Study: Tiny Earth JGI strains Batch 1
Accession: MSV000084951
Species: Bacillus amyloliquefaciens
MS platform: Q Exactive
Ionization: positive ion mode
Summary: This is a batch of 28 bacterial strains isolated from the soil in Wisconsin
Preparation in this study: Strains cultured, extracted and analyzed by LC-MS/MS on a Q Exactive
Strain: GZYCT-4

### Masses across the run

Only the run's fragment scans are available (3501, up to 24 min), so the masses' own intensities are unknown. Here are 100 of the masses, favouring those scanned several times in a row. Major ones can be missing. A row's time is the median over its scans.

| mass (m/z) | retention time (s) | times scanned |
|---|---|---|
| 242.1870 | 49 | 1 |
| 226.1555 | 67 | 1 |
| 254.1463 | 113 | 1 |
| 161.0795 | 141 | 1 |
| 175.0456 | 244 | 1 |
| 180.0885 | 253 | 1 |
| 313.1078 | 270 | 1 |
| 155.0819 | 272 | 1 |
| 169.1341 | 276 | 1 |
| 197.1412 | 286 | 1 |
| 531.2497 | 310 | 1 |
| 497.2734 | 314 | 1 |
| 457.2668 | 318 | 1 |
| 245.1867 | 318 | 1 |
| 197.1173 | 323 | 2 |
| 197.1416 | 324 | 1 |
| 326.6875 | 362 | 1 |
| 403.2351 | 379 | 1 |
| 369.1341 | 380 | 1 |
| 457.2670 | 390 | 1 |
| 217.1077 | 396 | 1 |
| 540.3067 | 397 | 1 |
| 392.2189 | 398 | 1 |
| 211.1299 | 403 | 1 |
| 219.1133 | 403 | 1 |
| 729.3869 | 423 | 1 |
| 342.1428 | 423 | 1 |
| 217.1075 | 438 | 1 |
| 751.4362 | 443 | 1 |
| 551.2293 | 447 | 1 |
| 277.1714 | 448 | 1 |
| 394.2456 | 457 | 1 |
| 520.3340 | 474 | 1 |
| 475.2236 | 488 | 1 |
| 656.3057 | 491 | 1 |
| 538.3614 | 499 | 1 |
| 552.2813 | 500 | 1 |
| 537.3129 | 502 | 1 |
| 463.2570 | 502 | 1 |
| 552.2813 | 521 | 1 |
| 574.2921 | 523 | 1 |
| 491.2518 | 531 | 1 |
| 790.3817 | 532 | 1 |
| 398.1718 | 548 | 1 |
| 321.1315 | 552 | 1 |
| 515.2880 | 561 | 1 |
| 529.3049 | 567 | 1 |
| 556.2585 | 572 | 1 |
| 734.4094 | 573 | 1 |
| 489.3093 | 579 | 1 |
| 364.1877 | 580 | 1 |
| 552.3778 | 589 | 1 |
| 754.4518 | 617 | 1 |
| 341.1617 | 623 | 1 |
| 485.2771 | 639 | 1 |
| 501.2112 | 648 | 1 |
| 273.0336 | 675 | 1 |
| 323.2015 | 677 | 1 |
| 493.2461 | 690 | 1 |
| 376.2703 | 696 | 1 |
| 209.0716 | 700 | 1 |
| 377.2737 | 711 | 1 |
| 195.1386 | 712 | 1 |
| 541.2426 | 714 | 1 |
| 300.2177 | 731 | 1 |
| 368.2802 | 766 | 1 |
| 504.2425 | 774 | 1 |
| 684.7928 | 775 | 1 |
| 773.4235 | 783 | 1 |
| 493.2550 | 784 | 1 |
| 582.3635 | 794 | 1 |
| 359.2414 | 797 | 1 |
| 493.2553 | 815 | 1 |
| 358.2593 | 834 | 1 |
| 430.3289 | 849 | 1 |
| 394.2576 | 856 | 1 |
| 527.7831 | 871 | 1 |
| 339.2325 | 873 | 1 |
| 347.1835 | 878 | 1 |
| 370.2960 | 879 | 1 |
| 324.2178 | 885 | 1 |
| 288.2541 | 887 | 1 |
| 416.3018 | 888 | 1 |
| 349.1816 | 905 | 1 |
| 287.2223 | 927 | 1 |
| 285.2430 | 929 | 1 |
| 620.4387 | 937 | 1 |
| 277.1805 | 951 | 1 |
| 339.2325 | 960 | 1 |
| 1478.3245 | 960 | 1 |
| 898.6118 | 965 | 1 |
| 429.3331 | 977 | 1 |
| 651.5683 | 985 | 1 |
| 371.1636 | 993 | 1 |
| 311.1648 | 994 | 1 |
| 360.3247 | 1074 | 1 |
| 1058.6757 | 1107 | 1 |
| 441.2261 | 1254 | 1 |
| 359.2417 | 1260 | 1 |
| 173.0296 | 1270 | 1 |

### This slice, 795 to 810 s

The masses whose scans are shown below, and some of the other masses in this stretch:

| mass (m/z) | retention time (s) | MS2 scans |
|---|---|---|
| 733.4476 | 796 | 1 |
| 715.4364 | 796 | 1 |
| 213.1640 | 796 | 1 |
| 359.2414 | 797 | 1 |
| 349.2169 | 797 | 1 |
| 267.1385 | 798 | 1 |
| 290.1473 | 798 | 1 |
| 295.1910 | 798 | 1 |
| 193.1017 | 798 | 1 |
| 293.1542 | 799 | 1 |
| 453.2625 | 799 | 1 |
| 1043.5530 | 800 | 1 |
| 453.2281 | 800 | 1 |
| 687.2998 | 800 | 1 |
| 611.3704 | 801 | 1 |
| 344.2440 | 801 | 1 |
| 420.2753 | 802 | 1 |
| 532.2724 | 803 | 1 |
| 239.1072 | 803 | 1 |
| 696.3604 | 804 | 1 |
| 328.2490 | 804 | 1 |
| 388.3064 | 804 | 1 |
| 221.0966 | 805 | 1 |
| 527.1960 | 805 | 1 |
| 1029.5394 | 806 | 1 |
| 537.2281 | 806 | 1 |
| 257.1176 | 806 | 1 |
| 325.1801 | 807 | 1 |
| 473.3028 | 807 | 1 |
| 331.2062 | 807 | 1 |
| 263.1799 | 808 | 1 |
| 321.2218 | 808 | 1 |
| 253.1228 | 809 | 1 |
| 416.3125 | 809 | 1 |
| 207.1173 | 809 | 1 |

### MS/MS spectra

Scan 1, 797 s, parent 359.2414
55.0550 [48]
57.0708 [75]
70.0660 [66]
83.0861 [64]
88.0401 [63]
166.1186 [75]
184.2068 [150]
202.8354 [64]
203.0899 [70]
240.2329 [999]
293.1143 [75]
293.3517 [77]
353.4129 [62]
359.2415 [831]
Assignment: Small ions: 88.0401 C3H6NO2+, 83.0861 C6H11+. No confident formula. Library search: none.

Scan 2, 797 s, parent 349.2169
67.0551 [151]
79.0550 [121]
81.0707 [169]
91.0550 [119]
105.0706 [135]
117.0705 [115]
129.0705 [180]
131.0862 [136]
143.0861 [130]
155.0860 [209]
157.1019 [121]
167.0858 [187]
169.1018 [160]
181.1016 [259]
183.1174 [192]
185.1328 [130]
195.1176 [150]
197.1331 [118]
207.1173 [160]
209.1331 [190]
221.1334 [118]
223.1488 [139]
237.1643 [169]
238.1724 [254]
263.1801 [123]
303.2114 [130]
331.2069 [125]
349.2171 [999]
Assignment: Ion formula C24H29O2+; adduct and structure open. Estimated probability 0.99.
Assigned peaks: 349.2171 C24H29O2+ (precursor); 331.2069 C24H27O+ (H2O lost); 303.2114 C23H27+ (CH2O2 lost); 263.1801 C20H23+ (C4H6O2 lost); 238.1724 C18H22+•; 237.1643 C18H21+ (C6H8O2 lost); 223.1488 C17H19+ (C7H10O2 lost); 221.1334 C17H17+ (C7H12O2 lost); 209.1331 C16H17+ (C8H12O2 lost); 207.1173 C16H15+ (C8H14O2 lost); 197.1331 C15H17+ (C9H12O2 lost); 195.1176 C15H15+ (C9H14O2 lost); 185.1328 C14H17+ (C10H12O2 lost); 183.1174 C14H15+ (C10H14O2 lost); 181.1016 C14H13+ (C10H16O2 lost); 169.1018 C13H13+ (C11H16O2 lost); 167.0858 C13H11+ (C11H18O2 lost); 157.1019 C12H13+ (C12H16O2 lost); 155.0860 C12H11+ (C12H18O2 lost); 143.0861 C11H11+; 131.0862 C10H11+; 129.0705 C10H9+; 117.0705 C9H9+; 105.0706 C8H9+; 91.0550 C7H7+; 81.0707 C6H9+; 79.0550 C6H7+; 67.0551 C5H7+

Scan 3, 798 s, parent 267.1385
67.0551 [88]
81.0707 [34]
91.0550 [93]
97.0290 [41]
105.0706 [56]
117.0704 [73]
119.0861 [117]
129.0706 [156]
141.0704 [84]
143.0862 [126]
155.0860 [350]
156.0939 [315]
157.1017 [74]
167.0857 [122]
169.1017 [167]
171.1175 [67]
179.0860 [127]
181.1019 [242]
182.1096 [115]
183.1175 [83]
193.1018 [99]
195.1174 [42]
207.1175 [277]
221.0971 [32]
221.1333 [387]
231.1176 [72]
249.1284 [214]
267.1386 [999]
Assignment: Ion formula C18H19O2+; adduct and structure open. Estimated probability 0.99.
Assigned peaks: 267.1386 C18H19O2+ (precursor); 249.1284 C18H17O+ (H2O lost); 231.1176 C18H15+ (2 H2O lost); 221.1333 C17H17+ (CH2O2 lost); 221.0971 C16H13O+ (C2H6O lost); 207.1175 C16H15+ (C2H4O2 lost); 195.1174 C15H15+ (C3H4O2 lost); 193.1018 C15H13+ (C3H6O2 lost); 183.1175 C14H15+ (C4H4O2 lost); 182.1096 C14H14+•; 181.1019 C14H13+ (C4H6O2 lost); 179.0860 C14H11+ (C4H8O2 lost); 171.1175 C13H15+ (C5H4O2 lost); 169.1017 C13H13+ (C5H6O2 lost); 167.0857 C13H11+ (C5H8O2 lost); 157.1017 C12H13+ (C6H6O2 lost); 156.0939 C12H12+•; 155.0860 C12H11+ (C6H8O2 lost); 143.0862 C11H11+ (C7H8O2 lost); 141.0704 C11H9+ (C7H10O2 lost); 129.0706 C10H9+ (C8H10O2 lost); 119.0861 C9H11+ (C9H8O2 lost); 117.0704 C9H9+ (C9H10O2 lost); 105.0706 C8H9+ (C10H10O2 lost); 97.0290 C5H5O2+ (C13H14 lost); 91.0550 C7H7+ (C11H12O2 lost); 81.0707 C6H9+ (C12H10O2 lost); 67.0551 C5H7+

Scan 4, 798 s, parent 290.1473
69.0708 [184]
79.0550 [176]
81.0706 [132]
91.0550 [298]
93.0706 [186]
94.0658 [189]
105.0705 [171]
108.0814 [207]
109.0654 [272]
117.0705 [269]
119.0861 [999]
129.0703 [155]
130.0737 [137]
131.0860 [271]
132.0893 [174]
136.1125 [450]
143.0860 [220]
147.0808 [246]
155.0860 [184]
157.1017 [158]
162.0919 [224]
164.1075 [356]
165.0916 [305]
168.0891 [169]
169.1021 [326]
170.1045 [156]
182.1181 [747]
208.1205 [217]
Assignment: Best ion formula, uncertain: C17H21O4+. What was isolated is the M+1 isotope of that ion. Estimated probability 0.60.

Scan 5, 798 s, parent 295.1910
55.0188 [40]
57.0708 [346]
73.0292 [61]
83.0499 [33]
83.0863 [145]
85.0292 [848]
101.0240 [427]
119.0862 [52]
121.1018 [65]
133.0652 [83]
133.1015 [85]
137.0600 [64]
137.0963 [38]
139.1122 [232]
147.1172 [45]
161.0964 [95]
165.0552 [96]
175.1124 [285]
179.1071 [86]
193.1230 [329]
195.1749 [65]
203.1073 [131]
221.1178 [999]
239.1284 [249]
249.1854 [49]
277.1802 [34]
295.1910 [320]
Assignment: C17H27O4+; most likely C17H26O4 as [M+H]+. No structure assigned. Estimated probability 0.88.
Assigned peaks: 295.1910 C17H27O4+ (precursor); 249.1854 C16H25O2+ (CH2O2 lost); 239.1284 C13H19O4+ (C4H8 lost); 221.1178 C13H17O3+ (C4H10O lost); 195.1749 C13H23O+ (C4H4O3 lost); 193.1230 C12H17O2+ (C5H10O2 lost); 179.1071 C11H15O2+ (C6H12O2 lost); 175.1124 C12H15O+ (C5H12O3 lost); 165.0552 C9H9O3+ (C8H18O lost); 161.0964 C11H13O+ (C6H14O3 lost); 147.1172 C11H15+ (C6H12O4 lost); 139.1122 C9H15O+ (C8H12O3 lost); 137.0600 C8H9O2+ (C9H18O2 lost); 133.1015 C10H13+ (C7H14O4 lost); 133.0652 C9H9O+ (C8H18O3 lost); 121.1018 C9H13+ (C8H14O4 lost); 119.0862 C9H11+ (C8H16O4 lost); 101.0240 C4H5O3+ (C13H22O lost); 85.0292 C4H5O2+; 83.0863 C6H11+; 73.0292 C3H5O2+; 57.0708 C4H9+

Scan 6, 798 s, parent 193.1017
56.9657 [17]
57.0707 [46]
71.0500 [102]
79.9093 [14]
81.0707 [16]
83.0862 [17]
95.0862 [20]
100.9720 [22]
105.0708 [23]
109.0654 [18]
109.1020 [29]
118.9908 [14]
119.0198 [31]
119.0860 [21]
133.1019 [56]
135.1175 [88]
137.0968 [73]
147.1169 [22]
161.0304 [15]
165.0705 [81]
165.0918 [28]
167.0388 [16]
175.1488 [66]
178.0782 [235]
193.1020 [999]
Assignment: Ion formula C15H13+; adduct and structure open.

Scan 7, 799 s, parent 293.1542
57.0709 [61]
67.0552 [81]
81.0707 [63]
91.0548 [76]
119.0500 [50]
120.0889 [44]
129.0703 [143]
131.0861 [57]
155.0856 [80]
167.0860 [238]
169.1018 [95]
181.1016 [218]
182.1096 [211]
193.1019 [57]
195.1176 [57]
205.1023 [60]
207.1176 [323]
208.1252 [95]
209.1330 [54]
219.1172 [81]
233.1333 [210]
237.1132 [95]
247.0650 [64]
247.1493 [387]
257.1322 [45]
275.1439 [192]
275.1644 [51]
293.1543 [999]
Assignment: Ion formula C20H21O2+; adduct and structure open. Estimated probability 1.00.
Assigned peaks: 293.1543 C20H21O2+ (precursor); 275.1439 C20H19O+ (H2O lost); 247.1493 C19H19+ (CH2O2 lost); 233.1333 C18H17+ (C2H4O2 lost); 219.1172 C17H15+ (C3H6O2 lost); 209.1330 C16H17+ (C4H4O2 lost); 208.1252 C16H16+•; 207.1176 C16H15+ (C4H6O2 lost); 205.1023 C16H13+ (C4H8O2 lost); 195.1176 C15H15+ (C5H6O2 lost); 193.1019 C15H13+ (C5H8O2 lost); 182.1096 C14H14+•; 181.1016 C14H13+ (C6H8O2 lost); 169.1018 C13H13+ (C7H8O2 lost); 167.0860 C13H11+ (C7H10O2 lost); 155.0856 C12H11+ (C8H10O2 lost); 131.0861 C10H11+ (C10H10O2 lost); 129.0703 C10H9+ (C10H12O2 lost); 119.0500 C8H7O+ (C12H14O lost); 91.0548 C7H7+; 81.0707 C6H9+; 67.0552 C5H7+; 57.0709 C4H9+

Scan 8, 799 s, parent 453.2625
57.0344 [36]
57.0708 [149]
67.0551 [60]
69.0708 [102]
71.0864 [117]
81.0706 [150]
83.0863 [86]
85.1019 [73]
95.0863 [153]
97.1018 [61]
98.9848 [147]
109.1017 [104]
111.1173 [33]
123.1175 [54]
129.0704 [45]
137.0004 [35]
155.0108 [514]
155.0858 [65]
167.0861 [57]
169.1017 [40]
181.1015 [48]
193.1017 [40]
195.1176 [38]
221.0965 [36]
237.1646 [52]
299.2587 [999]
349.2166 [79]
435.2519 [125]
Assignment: Best ion formula, uncertain: C21H42O8P+. Estimated probability 0.70. Likely class: Glycerophospholipids.
Assigned peaks: 435.2519 C21H40O7P+ (H2O lost); 299.2587 C18H35O3+ (C3H7O5P lost); 237.1646 C18H21+; 193.1017 C15H13+; 181.1015 C14H13+; 169.1017 C13H13+; 167.0861 C13H11+; 155.0858 C12H11+; 155.0108 C3H8O5P+; 129.0704 C10H9+; 123.1175 C9H15+; 109.1017 C8H13+; 98.9848 H4O4P+; 97.1018 C7H13+; 95.0863 C7H11+; 85.1019 C6H13+; 83.0863 C6H11+; 81.0706 C6H9+; 71.0864 C5H11+; 69.0708 C5H9+; 67.0551 C5H7+; 57.0708 C4H9+

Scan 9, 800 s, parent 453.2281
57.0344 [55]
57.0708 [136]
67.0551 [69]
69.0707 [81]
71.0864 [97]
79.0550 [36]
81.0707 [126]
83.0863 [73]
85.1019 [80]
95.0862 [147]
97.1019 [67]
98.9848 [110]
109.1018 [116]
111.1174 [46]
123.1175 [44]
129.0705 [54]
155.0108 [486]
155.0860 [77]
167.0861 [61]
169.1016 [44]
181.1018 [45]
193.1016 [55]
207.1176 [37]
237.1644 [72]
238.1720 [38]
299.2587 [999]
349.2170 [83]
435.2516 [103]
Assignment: Best ion formula, uncertain: C27H33O6+. A better scan would help confirm this. Much of the strong signal is not assigned to this ion.

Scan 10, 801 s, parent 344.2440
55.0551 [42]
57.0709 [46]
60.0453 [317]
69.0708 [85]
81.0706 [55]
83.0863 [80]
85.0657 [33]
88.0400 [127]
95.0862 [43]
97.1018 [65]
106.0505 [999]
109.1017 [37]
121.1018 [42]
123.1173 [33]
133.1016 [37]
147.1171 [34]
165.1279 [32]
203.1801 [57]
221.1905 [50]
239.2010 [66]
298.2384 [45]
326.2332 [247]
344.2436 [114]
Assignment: C18H34NO5+; most likely C18H33NO5 as [M+H]+. No structure assigned. Estimated probability 0.97.
Assigned peaks: 344.2436 C18H34NO5+ (precursor); 326.2332 C18H32NO4+ (H2O lost); 298.2384 C17H32NO3+ (CH2O2 lost); 239.2010 C15H27O2+ (C3H7NO3 lost); 221.1905 C15H25O+ (C3H9NO4 lost); 203.1801 C15H23+; 121.1018 C9H13+; 106.0505 C3H8NO3+; 97.1018 C7H13+; 95.0862 C7H11+; 88.0400 C3H6NO2+; 83.0863 C6H11+; 81.0706 C6H9+; 69.0708 C5H9+; 60.0453 C2H6NO+; 57.0709 C4H9+; 55.0551 C4H7+

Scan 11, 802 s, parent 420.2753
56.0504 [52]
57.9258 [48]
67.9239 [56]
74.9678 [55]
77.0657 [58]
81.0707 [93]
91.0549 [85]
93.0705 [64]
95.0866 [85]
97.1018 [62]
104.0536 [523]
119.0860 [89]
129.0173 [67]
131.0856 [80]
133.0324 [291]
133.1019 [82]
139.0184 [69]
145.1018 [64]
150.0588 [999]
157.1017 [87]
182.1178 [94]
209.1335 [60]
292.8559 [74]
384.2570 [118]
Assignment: Small ions: 157.1017 C12H13+, 145.1018 C11H13+, 133.1019 C10H13+, 131.0856 C10H11+, 119.0860 C9H11+, 97.1018 C7H13+, 93.0705 C7H9+, 91.0549 C7H7+. No confident formula. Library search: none.

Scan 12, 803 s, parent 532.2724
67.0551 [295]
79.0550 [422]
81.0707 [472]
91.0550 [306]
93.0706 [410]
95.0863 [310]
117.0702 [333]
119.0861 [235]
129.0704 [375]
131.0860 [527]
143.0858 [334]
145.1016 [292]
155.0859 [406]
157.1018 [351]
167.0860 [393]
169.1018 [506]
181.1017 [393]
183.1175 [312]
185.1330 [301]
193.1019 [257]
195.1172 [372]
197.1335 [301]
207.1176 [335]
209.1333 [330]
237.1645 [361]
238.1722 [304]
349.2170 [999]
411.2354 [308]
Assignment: Level 4: C29H39FNO7+.
Assigned peaks: 411.2354 C26H32FO3+ (C3H7NO4 lost); 349.2170 C24H29O2+ (C5H10FNO5 lost); 238.1722 C18H22+•; 237.1645 C18H21+; 209.1333 C16H17+; 207.1176 C16H15+; 195.1172 C15H15+; 193.1019 C15H13+; 185.1330 C14H17+; 183.1175 C14H15+; 181.1017 C14H13+; 169.1018 C13H13+; 167.0860 C13H11+; 157.1018 C12H13+; 155.0859 C12H11+; 145.1016 C11H13+; 143.0858 C11H11+; 131.0860 C10H11+; 129.0704 C10H9+; 119.0861 C9H11+; 117.0702 C9H9+; 95.0863 C7H11+; 81.0707 C6H9+; 67.0551 C5H7+

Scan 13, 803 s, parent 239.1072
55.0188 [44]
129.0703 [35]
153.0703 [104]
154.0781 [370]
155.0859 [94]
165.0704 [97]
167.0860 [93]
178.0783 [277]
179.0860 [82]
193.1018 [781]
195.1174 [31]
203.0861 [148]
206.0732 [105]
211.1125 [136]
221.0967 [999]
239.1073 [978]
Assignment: Ion formula C16H15O2+; adduct and structure open. Estimated probability 0.99.
Assigned peaks: 239.1073 C16H15O2+ (precursor); 221.0967 C16H13O+ (H2O lost); 211.1125 C15H15O+ (CO lost); 206.0732 C15H10O+•; 203.0861 C16H11+ (2 H2O lost); 193.1018 C15H13+ (CH2O2 lost); 179.0860 C14H11+ (C2H4O2 lost); 178.0783 C14H10+•; 167.0860 C13H11+ (C3H4O2 lost); 165.0704 C13H9+ (C3H6O2 lost); 155.0859 C12H11+ (C4H4O2 lost); 154.0781 C12H10+•; 153.0703 C12H9+ (C4H6O2 lost); 55.0188 C3H3O+ (C13H12O lost)

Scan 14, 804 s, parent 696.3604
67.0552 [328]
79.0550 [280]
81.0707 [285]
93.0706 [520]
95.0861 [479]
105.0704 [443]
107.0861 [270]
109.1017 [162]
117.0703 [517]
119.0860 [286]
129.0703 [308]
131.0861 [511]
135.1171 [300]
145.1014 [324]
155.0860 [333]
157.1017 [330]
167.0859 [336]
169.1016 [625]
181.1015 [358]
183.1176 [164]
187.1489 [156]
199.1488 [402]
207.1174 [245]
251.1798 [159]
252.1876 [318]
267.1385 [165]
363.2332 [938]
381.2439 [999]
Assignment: Best ion formula, uncertain: C35H54NO13+. Estimated probability 0.60.
Assigned peaks: 381.2439 C25H33O3+; 363.2332 C25H31O2+; 267.1385 C18H19O2+; 252.1876 C19H24+•; 251.1798 C19H23+; 207.1174 C16H15+; 199.1488 C15H19+; 187.1489 C14H19+; 183.1176 C14H15+; 181.1015 C14H13+; 169.1016 C13H13+; 167.0859 C13H11+; 157.1017 C12H13+; 155.0860 C12H11+; 145.1014 C11H13+; 135.1171 C10H15+; 131.0861 C10H11+; 129.0703 C10H9+; 119.0860 C9H11+; 117.0703 C9H9+; 109.1017 C8H13+; 107.0861 C8H11+; 105.0704 C8H9+; 95.0861 C7H11+; 93.0706 C7H9+; 81.0707 C6H9+; 79.0550 C6H7+; 67.0552 C5H7+

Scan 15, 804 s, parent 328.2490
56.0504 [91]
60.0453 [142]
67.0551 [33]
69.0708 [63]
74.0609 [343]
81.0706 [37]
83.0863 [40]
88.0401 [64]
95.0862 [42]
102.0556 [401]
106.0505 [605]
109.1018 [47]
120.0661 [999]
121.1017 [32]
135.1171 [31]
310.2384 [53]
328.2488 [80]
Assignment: C18H34NO4+; most likely C18H33NO4 as [M+H]+. No structure assigned. Estimated probability 0.96. Likely class: Carboxylic acids and derivatives.
Assigned peaks: 328.2488 C18H34NO4+ (precursor); 310.2384 C18H32NO3+ (H2O lost); 120.0661 C4H10NO3+; 109.1018 C8H13+; 106.0505 C3H8NO3+; 102.0556 C4H8NO2+; 95.0862 C7H11+; 88.0401 C3H6NO2+; 83.0863 C6H11+; 74.0609 C3H8NO+; 69.0708 C5H9+; 60.0453 C2H6NO+; 56.0504 C3H6N+

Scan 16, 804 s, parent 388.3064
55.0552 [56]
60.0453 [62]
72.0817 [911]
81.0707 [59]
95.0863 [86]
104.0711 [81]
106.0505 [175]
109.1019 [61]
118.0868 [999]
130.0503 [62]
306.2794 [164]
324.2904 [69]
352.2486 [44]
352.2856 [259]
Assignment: C21H42NO5+; most likely C21H41NO5 as [M+H]+. No structure assigned. Estimated probability 0.71.
Assigned peaks: 352.2856 C21H38NO3+ (2 H2O lost); 324.2904 C20H38NO2+ (CH2O2 + H2O lost); 306.2794 C20H36NO+; 130.0503 C5H8NO3+; 118.0868 C5H12NO2+; 109.1019 C8H13+; 106.0505 C3H8NO3+; 104.0711 C4H10NO2+; 95.0863 C7H11+; 81.0707 C6H9+; 72.0817 C4H10N+; 60.0453 C2H6NO+; 55.0552 C4H7+
Structure candidates for C21H41NO5 [M+H]+, most likely first: Mycestericin F, CCCCCCC(=O)CCCCCCCCCCC(O)C(N)(CO)C(=O)O: 14%; 2-amino-3,4-dihydroxy-2-(hydroxymethyl)icos-6-enoic acid, CCCCCCCCCCCCCC=CCC(O)C(O)C(N)(CO)C(=O)O: 3%; something else: 83%

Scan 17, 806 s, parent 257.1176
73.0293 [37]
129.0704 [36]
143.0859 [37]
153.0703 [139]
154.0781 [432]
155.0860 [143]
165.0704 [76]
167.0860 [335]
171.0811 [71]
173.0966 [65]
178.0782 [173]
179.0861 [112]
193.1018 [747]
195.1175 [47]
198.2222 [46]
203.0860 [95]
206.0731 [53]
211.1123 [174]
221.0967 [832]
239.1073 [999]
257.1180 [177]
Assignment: Ion formula C16H17O3+; adduct and structure open. Estimated probability 0.99.
Assigned peaks: 257.1180 C16H17O3+ (precursor); 239.1073 C16H15O2+ (H2O lost); 221.0967 C16H13O+ (2 H2O lost); 211.1123 C15H15O+ (CH2O2 lost); 203.0860 C16H11+ (3 H2O lost); 195.1175 C15H15+ (CH2O3 lost); 193.1018 C15H13+ (CH2O2 + H2O lost); 179.0861 C14H11+ (C2H6O3 lost); 178.0782 C14H10+•; 173.0966 C12H13O+ (C4H4O2 lost); 171.0811 C12H11O+ (C4H6O2 lost); 167.0860 C13H11+ (C3H6O3 lost); 165.0704 C13H9+ (C3H8O3 lost); 155.0860 C12H11+ (C4H6O3 lost); 154.0781 C12H10+•; 153.0703 C12H9+ (C4H8O3 lost)

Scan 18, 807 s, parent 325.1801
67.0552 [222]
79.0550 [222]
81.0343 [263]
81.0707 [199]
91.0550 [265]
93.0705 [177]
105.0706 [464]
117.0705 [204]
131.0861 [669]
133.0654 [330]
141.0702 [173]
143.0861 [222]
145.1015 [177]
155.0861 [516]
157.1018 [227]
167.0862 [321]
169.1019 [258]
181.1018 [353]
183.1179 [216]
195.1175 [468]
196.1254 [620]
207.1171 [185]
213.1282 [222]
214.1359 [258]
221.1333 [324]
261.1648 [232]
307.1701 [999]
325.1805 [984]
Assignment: Ion formula C21H25O3+; adduct and structure open. Estimated probability 0.99.
Assigned peaks: 325.1805 C21H25O3+ (precursor); 307.1701 C21H23O2+ (H2O lost); 261.1648 C20H21+ (CH2O2 + H2O lost); 221.1333 C17H17+ (C4H8O3 lost); 214.1359 C15H18O+•; 213.1282 C15H17O+ (C6H8O2 lost); 207.1171 C16H15+ (C5H10O3 lost); 196.1254 C15H16+•; 195.1175 C15H15+ (C6H10O3 lost); 183.1179 C14H15+ (C7H10O3 lost); 181.1018 C14H13+ (C7H12O3 lost); 169.1019 C13H13+ (C8H12O3 lost); 167.0862 C13H11+ (C8H14O3 lost); 157.1018 C12H13+ (C9H12O3 lost); 155.0861 C12H11+ (C9H14O3 lost); 145.1015 C11H13+ (C10H12O3 lost); 143.0861 C11H11+ (C10H14O3 lost); 141.0702 C11H9+ (C10H16O3 lost); 133.0654 C9H9O+ (C12H16O2 lost); 131.0861 C10H11+ (C11H14O3 lost); 117.0705 C9H9+; 105.0706 C8H9+; 93.0705 C7H9+; 91.0550 C7H7+; 81.0707 C6H9+; 81.0343 C5H5O+; 79.0550 C6H7+; 67.0552 C5H7+

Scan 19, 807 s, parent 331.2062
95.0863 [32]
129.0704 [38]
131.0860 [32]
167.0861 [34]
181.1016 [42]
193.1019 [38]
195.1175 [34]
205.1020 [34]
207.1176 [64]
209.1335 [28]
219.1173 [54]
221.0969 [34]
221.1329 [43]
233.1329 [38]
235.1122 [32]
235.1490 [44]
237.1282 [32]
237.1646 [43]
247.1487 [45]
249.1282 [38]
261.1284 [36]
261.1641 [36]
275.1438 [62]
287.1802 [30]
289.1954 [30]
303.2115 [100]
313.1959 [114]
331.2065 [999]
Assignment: Best ion formula, uncertain: C24H27O+. Estimated probability 0.76.
Assigned peaks: 331.2065 C24H27O+ (precursor); 313.1959 C24H25+ (H2O lost); 303.2115 C23H27+ (CO lost); 289.1954 C22H25+ (C2H2O lost); 287.1802 C22H23+ (C2H4O lost); 275.1438 C20H19O+ (C4H8 lost); 261.1641 C20H21+ (C4H6O lost); 261.1284 C19H17O+ (C5H10 lost); 249.1282 C18H17O+ (C6H10 lost); 247.1487 C19H19+ (C5H8O lost); 237.1646 C18H21+ (C6H6O lost); 237.1282 C17H17O+ (C7H10 lost); 235.1490 C18H19+ (C6H8O lost); 235.1122 C17H15O+ (C7H12 lost); 233.1329 C18H17+ (C6H10O lost); 221.1329 C17H17+ (C7H10O lost); 221.0969 C16H13O+ (C8H14 lost); 219.1173 C17H15+ (C7H12O lost); 209.1335 C16H17+ (C8H10O lost); 207.1176 C16H15+ (C8H12O lost); 205.1020 C16H13+ (C8H14O lost); 195.1175 C15H15+ (C9H12O lost); 193.1019 C15H13+ (C9H14O lost); 181.1016 C14H13+ (C10H14O lost); 167.0861 C13H11+ (C11H16O lost); 131.0860 C10H11+; 129.0704 C10H9+; 95.0863 C7H11+

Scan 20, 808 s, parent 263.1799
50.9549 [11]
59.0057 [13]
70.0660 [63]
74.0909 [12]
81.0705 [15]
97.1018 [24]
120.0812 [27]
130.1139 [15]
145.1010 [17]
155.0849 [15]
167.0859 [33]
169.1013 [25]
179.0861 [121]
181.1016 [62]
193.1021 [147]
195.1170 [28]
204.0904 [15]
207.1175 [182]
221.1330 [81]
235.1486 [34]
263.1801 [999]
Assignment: Neutral losses: C2H4 to 235.1486, C3H6 to 221.1330, C4H8 to 207.1175, C5H8 to 195.1170. Small ions: 97.1018 C7H13+, 81.0705 C6H9+. No confident formula. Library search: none.

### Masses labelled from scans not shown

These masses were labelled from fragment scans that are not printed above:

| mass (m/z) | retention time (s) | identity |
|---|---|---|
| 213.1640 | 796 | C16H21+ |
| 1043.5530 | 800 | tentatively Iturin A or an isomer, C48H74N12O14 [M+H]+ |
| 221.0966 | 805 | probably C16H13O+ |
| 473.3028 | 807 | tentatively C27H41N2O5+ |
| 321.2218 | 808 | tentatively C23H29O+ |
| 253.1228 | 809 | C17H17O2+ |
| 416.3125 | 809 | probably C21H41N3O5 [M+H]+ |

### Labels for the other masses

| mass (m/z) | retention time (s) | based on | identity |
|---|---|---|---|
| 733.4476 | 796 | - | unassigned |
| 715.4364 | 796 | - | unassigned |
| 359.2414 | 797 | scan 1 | unassigned |
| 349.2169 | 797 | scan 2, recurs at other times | C24H29O2+ (perhaps background, or a peak's tail) |
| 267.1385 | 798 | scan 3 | C18H19O2+ |
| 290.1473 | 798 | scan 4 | perhaps an isotope peak of C17H21O4+ |
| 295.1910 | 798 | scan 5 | probably C17H26O4 [M+H]+ |
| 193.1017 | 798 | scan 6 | probably C15H13+ |
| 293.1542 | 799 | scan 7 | C20H21O2+ |
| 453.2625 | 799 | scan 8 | tentatively C21H42O8P+ |
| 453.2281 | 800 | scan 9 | tentatively C27H33O6+ (the spectrum may be mixed) |
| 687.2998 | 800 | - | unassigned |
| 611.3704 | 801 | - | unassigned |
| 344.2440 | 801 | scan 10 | probably C18H33NO5 [M+H]+ |
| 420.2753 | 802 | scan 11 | unassigned |
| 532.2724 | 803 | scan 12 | C29H39FNO7+ |
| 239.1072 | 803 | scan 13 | C16H15O2+ |
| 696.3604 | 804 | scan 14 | tentatively C35H54NO13+ |
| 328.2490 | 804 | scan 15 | probably C18H33NO4 [M+H]+ |
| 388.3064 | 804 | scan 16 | probably C21H41NO5 [M+H]+ |
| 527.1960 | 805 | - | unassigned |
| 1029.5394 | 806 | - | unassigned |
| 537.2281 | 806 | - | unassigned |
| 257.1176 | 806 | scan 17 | C16H17O3+ |
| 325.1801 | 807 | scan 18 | C21H25O3+ |
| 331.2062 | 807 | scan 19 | tentatively C24H27O+ |
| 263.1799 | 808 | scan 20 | unassigned |
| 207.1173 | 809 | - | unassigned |